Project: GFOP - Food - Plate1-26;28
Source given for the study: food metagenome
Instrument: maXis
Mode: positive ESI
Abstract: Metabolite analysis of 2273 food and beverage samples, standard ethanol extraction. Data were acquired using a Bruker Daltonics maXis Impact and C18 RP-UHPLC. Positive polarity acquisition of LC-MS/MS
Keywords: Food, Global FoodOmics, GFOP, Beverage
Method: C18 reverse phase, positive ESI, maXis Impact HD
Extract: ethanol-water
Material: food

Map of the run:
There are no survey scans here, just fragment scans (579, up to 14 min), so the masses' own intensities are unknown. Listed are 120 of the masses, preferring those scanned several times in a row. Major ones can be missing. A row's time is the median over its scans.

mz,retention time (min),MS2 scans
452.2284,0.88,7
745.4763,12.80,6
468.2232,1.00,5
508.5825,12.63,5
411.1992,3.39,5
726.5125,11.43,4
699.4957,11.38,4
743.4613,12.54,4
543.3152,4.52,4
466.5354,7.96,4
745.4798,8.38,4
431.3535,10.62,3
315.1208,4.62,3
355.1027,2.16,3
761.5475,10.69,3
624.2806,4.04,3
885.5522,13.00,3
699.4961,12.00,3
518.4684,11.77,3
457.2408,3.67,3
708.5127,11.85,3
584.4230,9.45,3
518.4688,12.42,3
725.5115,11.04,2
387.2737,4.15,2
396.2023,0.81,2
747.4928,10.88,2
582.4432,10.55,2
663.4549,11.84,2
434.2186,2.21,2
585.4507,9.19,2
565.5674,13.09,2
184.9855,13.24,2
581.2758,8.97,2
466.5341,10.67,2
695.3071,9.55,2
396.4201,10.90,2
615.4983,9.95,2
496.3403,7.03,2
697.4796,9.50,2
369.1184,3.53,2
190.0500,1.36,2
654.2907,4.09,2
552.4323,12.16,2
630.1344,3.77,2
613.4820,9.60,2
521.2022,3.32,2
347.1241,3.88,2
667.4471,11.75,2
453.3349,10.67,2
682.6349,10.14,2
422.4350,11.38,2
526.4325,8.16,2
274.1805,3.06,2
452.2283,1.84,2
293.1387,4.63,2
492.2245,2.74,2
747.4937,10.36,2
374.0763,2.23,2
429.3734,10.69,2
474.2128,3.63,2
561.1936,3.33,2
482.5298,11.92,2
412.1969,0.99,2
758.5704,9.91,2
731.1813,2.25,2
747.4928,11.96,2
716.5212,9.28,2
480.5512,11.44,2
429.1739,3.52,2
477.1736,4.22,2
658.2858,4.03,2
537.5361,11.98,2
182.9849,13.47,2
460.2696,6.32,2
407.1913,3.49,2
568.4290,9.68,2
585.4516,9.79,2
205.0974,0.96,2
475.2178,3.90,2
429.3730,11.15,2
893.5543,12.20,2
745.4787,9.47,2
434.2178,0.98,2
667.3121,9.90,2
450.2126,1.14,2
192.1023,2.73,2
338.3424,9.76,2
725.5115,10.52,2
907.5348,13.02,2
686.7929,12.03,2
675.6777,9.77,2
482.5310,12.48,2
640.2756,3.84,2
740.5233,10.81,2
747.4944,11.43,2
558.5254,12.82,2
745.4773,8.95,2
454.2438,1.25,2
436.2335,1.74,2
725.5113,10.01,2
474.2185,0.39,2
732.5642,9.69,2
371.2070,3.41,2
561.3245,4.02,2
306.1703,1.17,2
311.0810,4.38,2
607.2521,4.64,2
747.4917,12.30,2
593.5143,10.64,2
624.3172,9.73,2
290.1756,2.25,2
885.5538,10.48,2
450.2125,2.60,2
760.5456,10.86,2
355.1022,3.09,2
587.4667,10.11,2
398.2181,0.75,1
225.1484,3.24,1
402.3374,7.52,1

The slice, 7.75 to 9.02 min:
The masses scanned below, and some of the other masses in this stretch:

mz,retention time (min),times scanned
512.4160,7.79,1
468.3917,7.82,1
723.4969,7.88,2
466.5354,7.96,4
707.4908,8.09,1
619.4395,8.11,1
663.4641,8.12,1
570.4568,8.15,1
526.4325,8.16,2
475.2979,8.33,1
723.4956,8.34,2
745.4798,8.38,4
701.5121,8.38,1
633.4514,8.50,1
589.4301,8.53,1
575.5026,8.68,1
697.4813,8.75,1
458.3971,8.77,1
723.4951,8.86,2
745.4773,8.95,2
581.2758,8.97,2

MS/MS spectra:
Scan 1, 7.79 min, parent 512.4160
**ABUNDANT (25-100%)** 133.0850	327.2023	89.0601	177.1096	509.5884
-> Ion C26H58NO8+, likely [M+NH4]+ of C26H54O8; structure open. Confidence 0.89. Class: Organooxygen compounds. This scan alone may not settle the call.
Fragment ions: 327.2023 C14H31O8+ loss of C12H27N; 133.0850 C6H13O3+; 89.0601 C4H9O2+
Chance of each structure for C26H54O8 [M+NH4]+: 29% Dodecylheptaglycol, CCCCCCCCCCCCOCCOCCOCCOCCOCCOCCOCCO; 5% CCCCCCCCCCC(C)OCCOCCOCCOCCOCCOCCOCCO (in silico); 66% other

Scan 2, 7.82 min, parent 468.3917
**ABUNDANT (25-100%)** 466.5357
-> Ion formula probably C24H54NO7+. Some main peaks are unassigned, so the spectrum may be mixed.

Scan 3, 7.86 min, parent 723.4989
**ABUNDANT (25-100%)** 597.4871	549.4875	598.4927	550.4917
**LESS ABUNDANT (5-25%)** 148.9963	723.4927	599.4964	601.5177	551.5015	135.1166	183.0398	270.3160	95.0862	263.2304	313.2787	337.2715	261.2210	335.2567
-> Ion formula probably C39H73NaO8P+. Confidence 0.68.
Fragment ions: 723.4927 precursor; 601.5177 C37H70NaO4+ loss of C2H3O4P; 337.2715 C19H38NaO3+; 261.2210 C18H29O+; 135.1166 C10H15+; 95.0862 C7H11+
Chance of each structure for C39H73O8P [M+Na]+: 29% 1-palmitoyl-2-linoleoyl-glycero-3-phosphoethanol, CCCCCC=CCC=CCCCCCCCC(=O)OC(COC(=O)CCCCCCCCCCCCCCC)COP(=O)(O)OCC; 10% CCCCCC=CCC=CCCCCCCCC(=O)OCC(COP(=O)(O)OCC)OC(=O)CCCCCCCCCCCCCCC; 8% CCCCCC=CCC=CCCCCCCCC(=O)OC(COC(=O)C(C)CCCCCCCCCCCCC)COP(=O)(O)OCC; 53% other

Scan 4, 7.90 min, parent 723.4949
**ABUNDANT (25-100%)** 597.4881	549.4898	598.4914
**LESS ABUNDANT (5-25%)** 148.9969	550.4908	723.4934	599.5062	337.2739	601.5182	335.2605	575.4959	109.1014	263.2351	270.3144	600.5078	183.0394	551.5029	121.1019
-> Ion formula probably C39H73NaO8P+. Confidence 0.68.
Fragment ions: 723.4934 precursor; 601.5182 C37H70NaO4+ loss of C2H3O4P; 598.4914 C37H67NaO4+•; 549.4898 C35H65O4+ loss of C4H8NaO4P; 337.2739 C21H37O3+; 263.2351 C16H32NaO+; 148.9969 C2H7NaO4P+; 121.1019 C9H13+; 109.1014 C8H13+
Chance of each structure for C39H73O8P [M+Na]+: 29% 1-palmitoyl-2-linoleoyl-glycero-3-phosphoethanol, CCCCCC=CCC=CCCCCCCCC(=O)OC(COC(=O)CCCCCCCCCCCCCCC)COP(=O)(O)OCC; 10% CCCCCC=CCC=CCCCCCCCC(=O)OCC(COP(=O)(O)OCC)OC(=O)CCCCCCCCCCCCCCC; 8% CCCCCC=CCC=CCCCCCCCC(=O)OC(COC(=O)C(C)CCCCCCCCCCCCC)COP(=O)(O)OCC; 53% other

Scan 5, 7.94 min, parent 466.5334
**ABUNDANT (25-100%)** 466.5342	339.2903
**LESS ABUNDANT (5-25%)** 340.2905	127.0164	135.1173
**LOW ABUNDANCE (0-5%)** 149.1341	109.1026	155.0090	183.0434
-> Ion formula probably C32H68N+. This scan alone may not settle the call.

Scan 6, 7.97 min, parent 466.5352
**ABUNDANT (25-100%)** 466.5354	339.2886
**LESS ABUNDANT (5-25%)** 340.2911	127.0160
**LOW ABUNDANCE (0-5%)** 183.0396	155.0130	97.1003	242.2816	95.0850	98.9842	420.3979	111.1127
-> Ion formula probably C32H68N+. This scan alone may not settle the call.

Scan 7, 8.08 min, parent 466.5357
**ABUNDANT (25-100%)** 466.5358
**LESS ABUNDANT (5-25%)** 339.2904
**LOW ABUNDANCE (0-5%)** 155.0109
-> Ion formula probably C32H68N+. This scan alone may not settle the call.

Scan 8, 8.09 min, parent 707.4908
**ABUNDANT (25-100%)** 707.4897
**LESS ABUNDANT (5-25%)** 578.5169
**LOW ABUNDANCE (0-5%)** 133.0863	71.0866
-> Ion formula probably C35H72NaO12+. This ion alone may not settle the call.

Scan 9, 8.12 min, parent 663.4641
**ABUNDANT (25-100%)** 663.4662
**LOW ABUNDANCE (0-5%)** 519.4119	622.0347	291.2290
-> Ion formula probably C33H68NaO11+. This ion alone may not settle the call.

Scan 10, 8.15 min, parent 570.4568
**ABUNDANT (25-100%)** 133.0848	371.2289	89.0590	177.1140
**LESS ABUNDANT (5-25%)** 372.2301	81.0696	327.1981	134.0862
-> The ion is C29H64NO9+. Confidence 0.97. Class: Organooxygen compounds.
Fragment ions: 371.2289 C16H35O9+ loss of C13H29N; 177.1140 C11H15NO+•; 89.0590 C4H9O2+; 81.0696 C6H9+

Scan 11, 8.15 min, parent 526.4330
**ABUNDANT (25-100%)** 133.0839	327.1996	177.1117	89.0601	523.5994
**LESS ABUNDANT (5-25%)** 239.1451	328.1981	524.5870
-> Ion C27H60NO8+, likely [M+NH4]+ of C27H56O8; structure open. Confidence 0.95. Class: Organooxygen compounds.
Fragment ions: 328.1981 C13H30NO8+ loss of C14H30; 327.1996 C14H31O8+ loss of C13H29N
Chance of each structure for C27H56O8 [M+NH4]+: 19% CCCCCCCCCCCCCOCCOCCOCCOCCOCCOCCOCCO; 10% CCCCCCCCCCCC(C)OCCOCCOCCOCCOCCOCCOCCO (in silico); 71% other

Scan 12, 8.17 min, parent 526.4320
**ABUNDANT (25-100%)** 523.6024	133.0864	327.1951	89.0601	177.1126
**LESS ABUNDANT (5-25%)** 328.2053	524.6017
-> The ion is C27H60NO8+. This scan alone may not settle the call.

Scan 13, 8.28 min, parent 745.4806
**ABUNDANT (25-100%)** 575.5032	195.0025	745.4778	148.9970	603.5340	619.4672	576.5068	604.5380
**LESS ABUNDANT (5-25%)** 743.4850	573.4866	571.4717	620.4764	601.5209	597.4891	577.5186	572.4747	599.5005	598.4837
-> Ion C41H71NaO8P+, likely [M+Na]+ of C41H71O8P; structure open. Confidence 0.84.
Fragment ions: 745.4778 precursor; 603.5340 C39H71O4+ loss of C2NaO4P; 601.5209 C39H69O4+ loss of C2H2NaO4P; 597.4891 C39H65O4+ loss of C2H6NaO4P; 195.0025 C3H9NaO6P+; 148.9970 C2H7NaO4P+

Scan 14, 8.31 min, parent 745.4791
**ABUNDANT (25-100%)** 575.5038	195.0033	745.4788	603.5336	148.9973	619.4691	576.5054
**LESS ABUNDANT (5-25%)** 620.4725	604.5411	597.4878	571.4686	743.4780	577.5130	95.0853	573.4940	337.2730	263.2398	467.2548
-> Ion C41H71NaO8P+, likely [M+Na]+ of C41H71O8P; structure open. Confidence 0.84.
Fragment ions: 745.4788 precursor; 603.5336 C39H71O4+ loss of C2NaO4P; 575.5038 C37H67O4+ loss of C4H4NaO4P; 571.4686 C35H64NaO4+ loss of C6H7O4P; 337.2730 C21H37O3+; 195.0033 C3H9NaO6P+; 148.9973 C2H7NaO4P+; 95.0853 C7H11+

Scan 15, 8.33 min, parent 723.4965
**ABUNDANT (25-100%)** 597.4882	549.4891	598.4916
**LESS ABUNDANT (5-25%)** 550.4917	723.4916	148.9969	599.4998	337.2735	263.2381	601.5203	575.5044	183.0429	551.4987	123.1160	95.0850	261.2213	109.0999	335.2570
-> Ion formula probably C39H73NaO8P+. Confidence 0.68.
Fragment ions: 723.4916 precursor; 599.4998 C37H68NaO4+ loss of C2H5O4P; 575.5044 C37H67O4+ loss of C2H6NaO4P; 551.4987 C33H68NaO4+ loss of C6H5O4P; 549.4891 C35H65O4+ loss of C4H8NaO4P; 337.2735 C21H37O3+; 263.2381 C18H31O+; 261.2213 C18H29O+; 148.9969 C2H7NaO4P+; 123.1160 C9H15+; 95.0850 C7H11+
Chance of each structure for C39H73O8P [M+Na]+: 29% 1-palmitoyl-2-linoleoyl-glycero-3-phosphoethanol, CCCCCC=CCC=CCCCCCCCC(=O)OC(COC(=O)CCCCCCCCCCCCCCC)COP(=O)(O)OCC; 10% CCCCCC=CCC=CCCCCCCCC(=O)OCC(COP(=O)(O)OCC)OC(=O)CCCCCCCCCCCCCCC; 8% CCCCCC=CCC=CCCCCCCCC(=O)OC(COC(=O)C(C)CCCCCCCCCCCCC)COP(=O)(O)OCC; 53% other

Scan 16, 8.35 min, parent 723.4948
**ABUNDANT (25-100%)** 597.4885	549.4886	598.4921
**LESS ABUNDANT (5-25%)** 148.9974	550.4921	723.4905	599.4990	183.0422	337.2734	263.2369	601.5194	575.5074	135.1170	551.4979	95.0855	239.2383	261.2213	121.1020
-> Ion formula probably C39H73NaO8P+. Confidence 0.68.
Fragment ions: 723.4905 precursor; 601.5194 C37H70NaO4+ loss of C2H3O4P; 599.4990 C37H68NaO4+ loss of C2H5O4P; 549.4886 C35H65O4+ loss of C4H8NaO4P; 337.2734 C21H37O3+; 263.2369 C18H31O+; 261.2213 C18H29O+; 148.9974 C2H7NaO4P+; 135.1170 C10H15+; 121.1020 C9H13+; 95.0855 C7H11+
Chance of each structure for C39H73O8P [M+Na]+: 29% 1-palmitoyl-2-linoleoyl-glycero-3-phosphoethanol, CCCCCC=CCC=CCCCCCCCC(=O)OC(COC(=O)CCCCCCCCCCCCCCC)COP(=O)(O)OCC; 10% CCCCCC=CCC=CCCCCCCCC(=O)OCC(COP(=O)(O)OCC)OC(=O)CCCCCCCCCCCCCCC; 8% CCCCCC=CCC=CCCCCCCCC(=O)OC(COC(=O)C(C)CCCCCCCCCCCCC)COP(=O)(O)OCC; 53% other

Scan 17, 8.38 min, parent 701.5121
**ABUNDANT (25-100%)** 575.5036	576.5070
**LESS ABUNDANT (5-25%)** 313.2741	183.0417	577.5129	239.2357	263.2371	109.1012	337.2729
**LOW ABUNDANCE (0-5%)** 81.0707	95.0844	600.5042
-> Tentatively 1-palmitoyl-2-linoleoyl-glycero-3-phosphoethanol, CCCCCC=CCC=CCCCCCCCC(=O)OC(COC(=O)CCCCCCCCCCCCCCC)COP(=O)(O)OCC or a related isomer (C39H73O8P, [M+H]+). Confidence 0.56. Class: Glycerophospholipids.
Fragment ions: 575.5036 C37H67O4+ loss of C2H7O4P; 337.2729 C21H37O3+; 313.2741 C19H37O3+; 263.2371 C18H31O+; 239.2357 C16H31O+; 183.0417 C5H12O5P+; 109.1012 C8H13+

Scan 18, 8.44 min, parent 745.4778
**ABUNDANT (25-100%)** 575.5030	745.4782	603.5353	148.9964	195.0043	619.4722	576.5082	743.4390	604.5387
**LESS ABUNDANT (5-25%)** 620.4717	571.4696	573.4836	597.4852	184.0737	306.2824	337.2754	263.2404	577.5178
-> Ion C41H71NaO8P+, likely [M+Na]+ of C41H71O8P; structure open. Confidence 0.84.
Fragment ions: 745.4782 precursor; 603.5353 C39H71O4+ loss of C2NaO4P; 573.4836 C35H66NaO4+ loss of C6H5O4P; 148.9964 C2H7NaO4P+

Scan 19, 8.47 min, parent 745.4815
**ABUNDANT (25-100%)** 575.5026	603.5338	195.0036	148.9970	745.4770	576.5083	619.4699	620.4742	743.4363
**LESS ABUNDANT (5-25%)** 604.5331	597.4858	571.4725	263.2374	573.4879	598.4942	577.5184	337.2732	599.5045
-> Ion C41H71NaO8P+, likely [M+Na]+ of C41H71O8P; structure open. Confidence 0.84.
Fragment ions: 745.4770 precursor; 603.5338 C39H71O4+ loss of C2NaO4P; 599.5045 C39H67O4+ loss of C2H4NaO4P; 571.4725 C37H63O4+ loss of C4H8NaO4P; 337.2732 C21H37O3+; 263.2374 C18H31O+; 195.0036 C3H9NaO6P+; 148.9970 C2H7NaO4P+

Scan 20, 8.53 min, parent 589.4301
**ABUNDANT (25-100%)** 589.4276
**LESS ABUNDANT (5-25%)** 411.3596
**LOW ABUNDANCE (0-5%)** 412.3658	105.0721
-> Tentatively CCCCCCCCCCCCCCOCCOCCOCCOCCOCCOCCOCCOCCO or a related isomer (C30H62O9, [M+Na]+). This ion alone may not settle the call. Confidence 0.52.

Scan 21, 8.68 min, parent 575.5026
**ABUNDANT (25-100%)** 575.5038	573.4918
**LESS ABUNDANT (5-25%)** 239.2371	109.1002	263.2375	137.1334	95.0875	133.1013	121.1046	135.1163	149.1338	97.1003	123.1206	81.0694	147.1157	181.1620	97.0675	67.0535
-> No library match. Formula: undetermined. Low-mass fragments fit 135.1163 C10H15+, 133.1013 C10H13+, 97.1003 C7H13+, 81.0694 C6H9+, 67.0535 C5H7+.

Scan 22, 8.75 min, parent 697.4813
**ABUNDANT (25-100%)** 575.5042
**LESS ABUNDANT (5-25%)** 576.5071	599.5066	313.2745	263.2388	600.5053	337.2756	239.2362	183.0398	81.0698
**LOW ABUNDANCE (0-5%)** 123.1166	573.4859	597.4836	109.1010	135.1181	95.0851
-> Ion C39H70O8P+, likely [M+H]+ of C39H69O8P; structure open. Confidence 0.91. Class: Glycerophospholipids. This scan alone may not settle the call.
Fragment ions: 575.5042 C37H67O4+ loss of C2H3O4P; 573.4859 C37H65O4+ loss of C2H5O4P; 313.2745 C19H37O3+; 239.2362 C16H31O+; 123.1166 C9H15+; 81.0698 C6H9+

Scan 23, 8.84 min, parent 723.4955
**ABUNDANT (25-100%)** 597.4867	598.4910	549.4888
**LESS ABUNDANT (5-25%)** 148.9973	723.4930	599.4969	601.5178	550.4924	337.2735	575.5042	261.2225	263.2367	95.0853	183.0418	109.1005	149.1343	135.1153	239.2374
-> Ion formula probably C39H73NaO8P+. Confidence 0.68.
Fragment ions: 723.4930 precursor; 601.5178 C37H70NaO4+ loss of C2H3O4P; 575.5042 C37H67O4+ loss of C2H6NaO4P; 549.4888 C35H65O4+ loss of C4H8NaO4P; 337.2735 C21H37O3+; 263.2367 C18H31O+; 261.2225 C18H29O+; 239.2374 C16H31O+; 148.9973 C2H7NaO4P+; 109.1005 C8H13+; 95.0853 C7H11+
Chance of each structure for C39H73O8P [M+Na]+: 29% 1-palmitoyl-2-linoleoyl-glycero-3-phosphoethanol, CCCCCC=CCC=CCCCCCCCC(=O)OC(COC(=O)CCCCCCCCCCCCCCC)COP(=O)(O)OCC; 10% CCCCCC=CCC=CCCCCCCCC(=O)OCC(COP(=O)(O)OCC)OC(=O)CCCCCCCCCCCCCCC; 8% CCCCCC=CCC=CCCCCCCCC(=O)OC(COC(=O)C(C)CCCCCCCCCCCCC)COP(=O)(O)OCC; 53% other

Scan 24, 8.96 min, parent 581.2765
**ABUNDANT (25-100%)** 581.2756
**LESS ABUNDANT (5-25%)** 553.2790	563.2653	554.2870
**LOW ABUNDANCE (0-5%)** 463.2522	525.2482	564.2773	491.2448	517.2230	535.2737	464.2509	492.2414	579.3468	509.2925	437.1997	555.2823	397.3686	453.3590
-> Ion C34H37N4O5+, likely [M+H]+ of C34H36N4O5; structure open. Confidence 0.80. Class: Tetrapyrroles and derivatives.
Fragment ions: 581.2756 precursor; 563.2653 C34H35N4O4+ loss of H2O; 553.2790 C33H37N4O4+ loss of CO; 525.2482 C31H33N4O4+ loss of C3H4O; 517.2230 C32H29N4O3+; 509.2925 C32H37N4O2+ loss of C2O3; 492.2414 C32H32N2O3+•; 491.2448 C31H31N4O2+ loss of C3H6O3; 463.2522 C32H33NO2+•; 437.1997 C32H25N2+
Chance of each structure for C34H36N4O5 [M+H]+: 4% C=CC1=C(C)c2cc3nc(c4c5[nH]c(cc6[nH]c(cc1n2)C(C)C6CC)c(C)c5C(=O)OC4=O)C(CCC(=O)OC)C3C; 4% CCC1=C(C=O)c2cc3[nH]c(c(C)c4nc(c5c6[nH]c(cc1n2)c(C)c6C(O)=C5)C(CCC(=O)O)C4C)c(C)c3C(C)O; 4% C=Cc1c2[nH]c(c1C)C=C1NC(=C3CC(=O)OC(=O)c4c3[nH]c(c4C)C=c3[nH]c(c(C)c3CC)=C2)C(CCC(=O)O)C1C; 88% other

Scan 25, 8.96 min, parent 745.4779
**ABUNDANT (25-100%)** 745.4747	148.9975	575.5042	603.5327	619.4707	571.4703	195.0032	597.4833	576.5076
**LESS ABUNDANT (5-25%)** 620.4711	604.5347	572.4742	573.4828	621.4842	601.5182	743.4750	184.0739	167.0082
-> Ion C41H71NaO8P+, likely [M+Na]+ of C41H71O8P; structure open. Confidence 0.80. Class: Glycerophospholipids. This scan alone may not settle the call.
Fragment ions: 745.4747 precursor; 621.4842 C39H66NaO4+ loss of C2H5O4P; 603.5327 C39H71O4+ loss of C2NaO4P; 597.4833 C37H66NaO4+ loss of C4H5O4P; 575.5042 C37H67O4+ loss of C4H4NaO4P; 573.4828 C35H66NaO4+ loss of C6H5O4P; 195.0032 C3H9NaO6P+; 167.0082 C2H9NaO5P+; 148.9975 C2H7NaO4P+

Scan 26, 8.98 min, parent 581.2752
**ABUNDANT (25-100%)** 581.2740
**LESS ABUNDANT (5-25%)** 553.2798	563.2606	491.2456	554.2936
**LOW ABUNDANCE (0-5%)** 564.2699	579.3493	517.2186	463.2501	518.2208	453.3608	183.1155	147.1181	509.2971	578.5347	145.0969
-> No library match. Formula: undetermined. Precursor loses CO to 553.2798. Low-mass fragments fit 145.0969 C6H13N2O2+.

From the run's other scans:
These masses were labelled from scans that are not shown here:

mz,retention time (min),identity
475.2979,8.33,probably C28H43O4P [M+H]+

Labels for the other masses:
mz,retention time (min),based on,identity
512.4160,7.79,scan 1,probably C26H54O8 [M+NH4]+
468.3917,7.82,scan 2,tentatively C24H54NO7+ (the spectrum may be mixed)
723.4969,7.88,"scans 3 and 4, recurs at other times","tentatively C39H73NaO8P+ (perhaps background, or a peak's tail)"
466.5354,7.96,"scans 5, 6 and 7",tentatively C32H68N+
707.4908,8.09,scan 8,tentatively C35H72NaO12+
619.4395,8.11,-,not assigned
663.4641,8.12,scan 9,tentatively C33H68NaO11+
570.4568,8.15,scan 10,C29H64NO9+
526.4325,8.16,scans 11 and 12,probably C27H56O8 [M+NH4]+
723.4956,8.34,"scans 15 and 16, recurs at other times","tentatively C39H73NaO8P+ (perhaps background, or a peak's tail)"
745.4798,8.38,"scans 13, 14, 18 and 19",probably C41H71O8P [M+Na]+
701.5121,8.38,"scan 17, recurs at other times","tentatively 1-palmitoyl-2-linoleoyl-glycero-3-phosphoethanol or an isomer, C39H73O8P [M+H]+ (perhaps background, or a peak's tail)"
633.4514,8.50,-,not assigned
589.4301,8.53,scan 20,"tentatively CCCCCCCCCCCCCCOCCOCCOCCOCCOCCOCCOCCOCCO or an isomer, C30H62O9 [M+Na]+, usually a lab contaminant"
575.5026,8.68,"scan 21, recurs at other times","not assigned (perhaps background, or a peak's tail)"
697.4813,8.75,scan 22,probably C39H69O8P [M+H]+
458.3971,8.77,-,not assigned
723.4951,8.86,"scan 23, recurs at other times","tentatively C39H73NaO8P+ (perhaps background, or a peak's tail)"
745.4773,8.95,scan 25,probably C41H71O8P [M+Na]+
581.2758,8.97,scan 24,probably C34H36N4O5 [M+H]+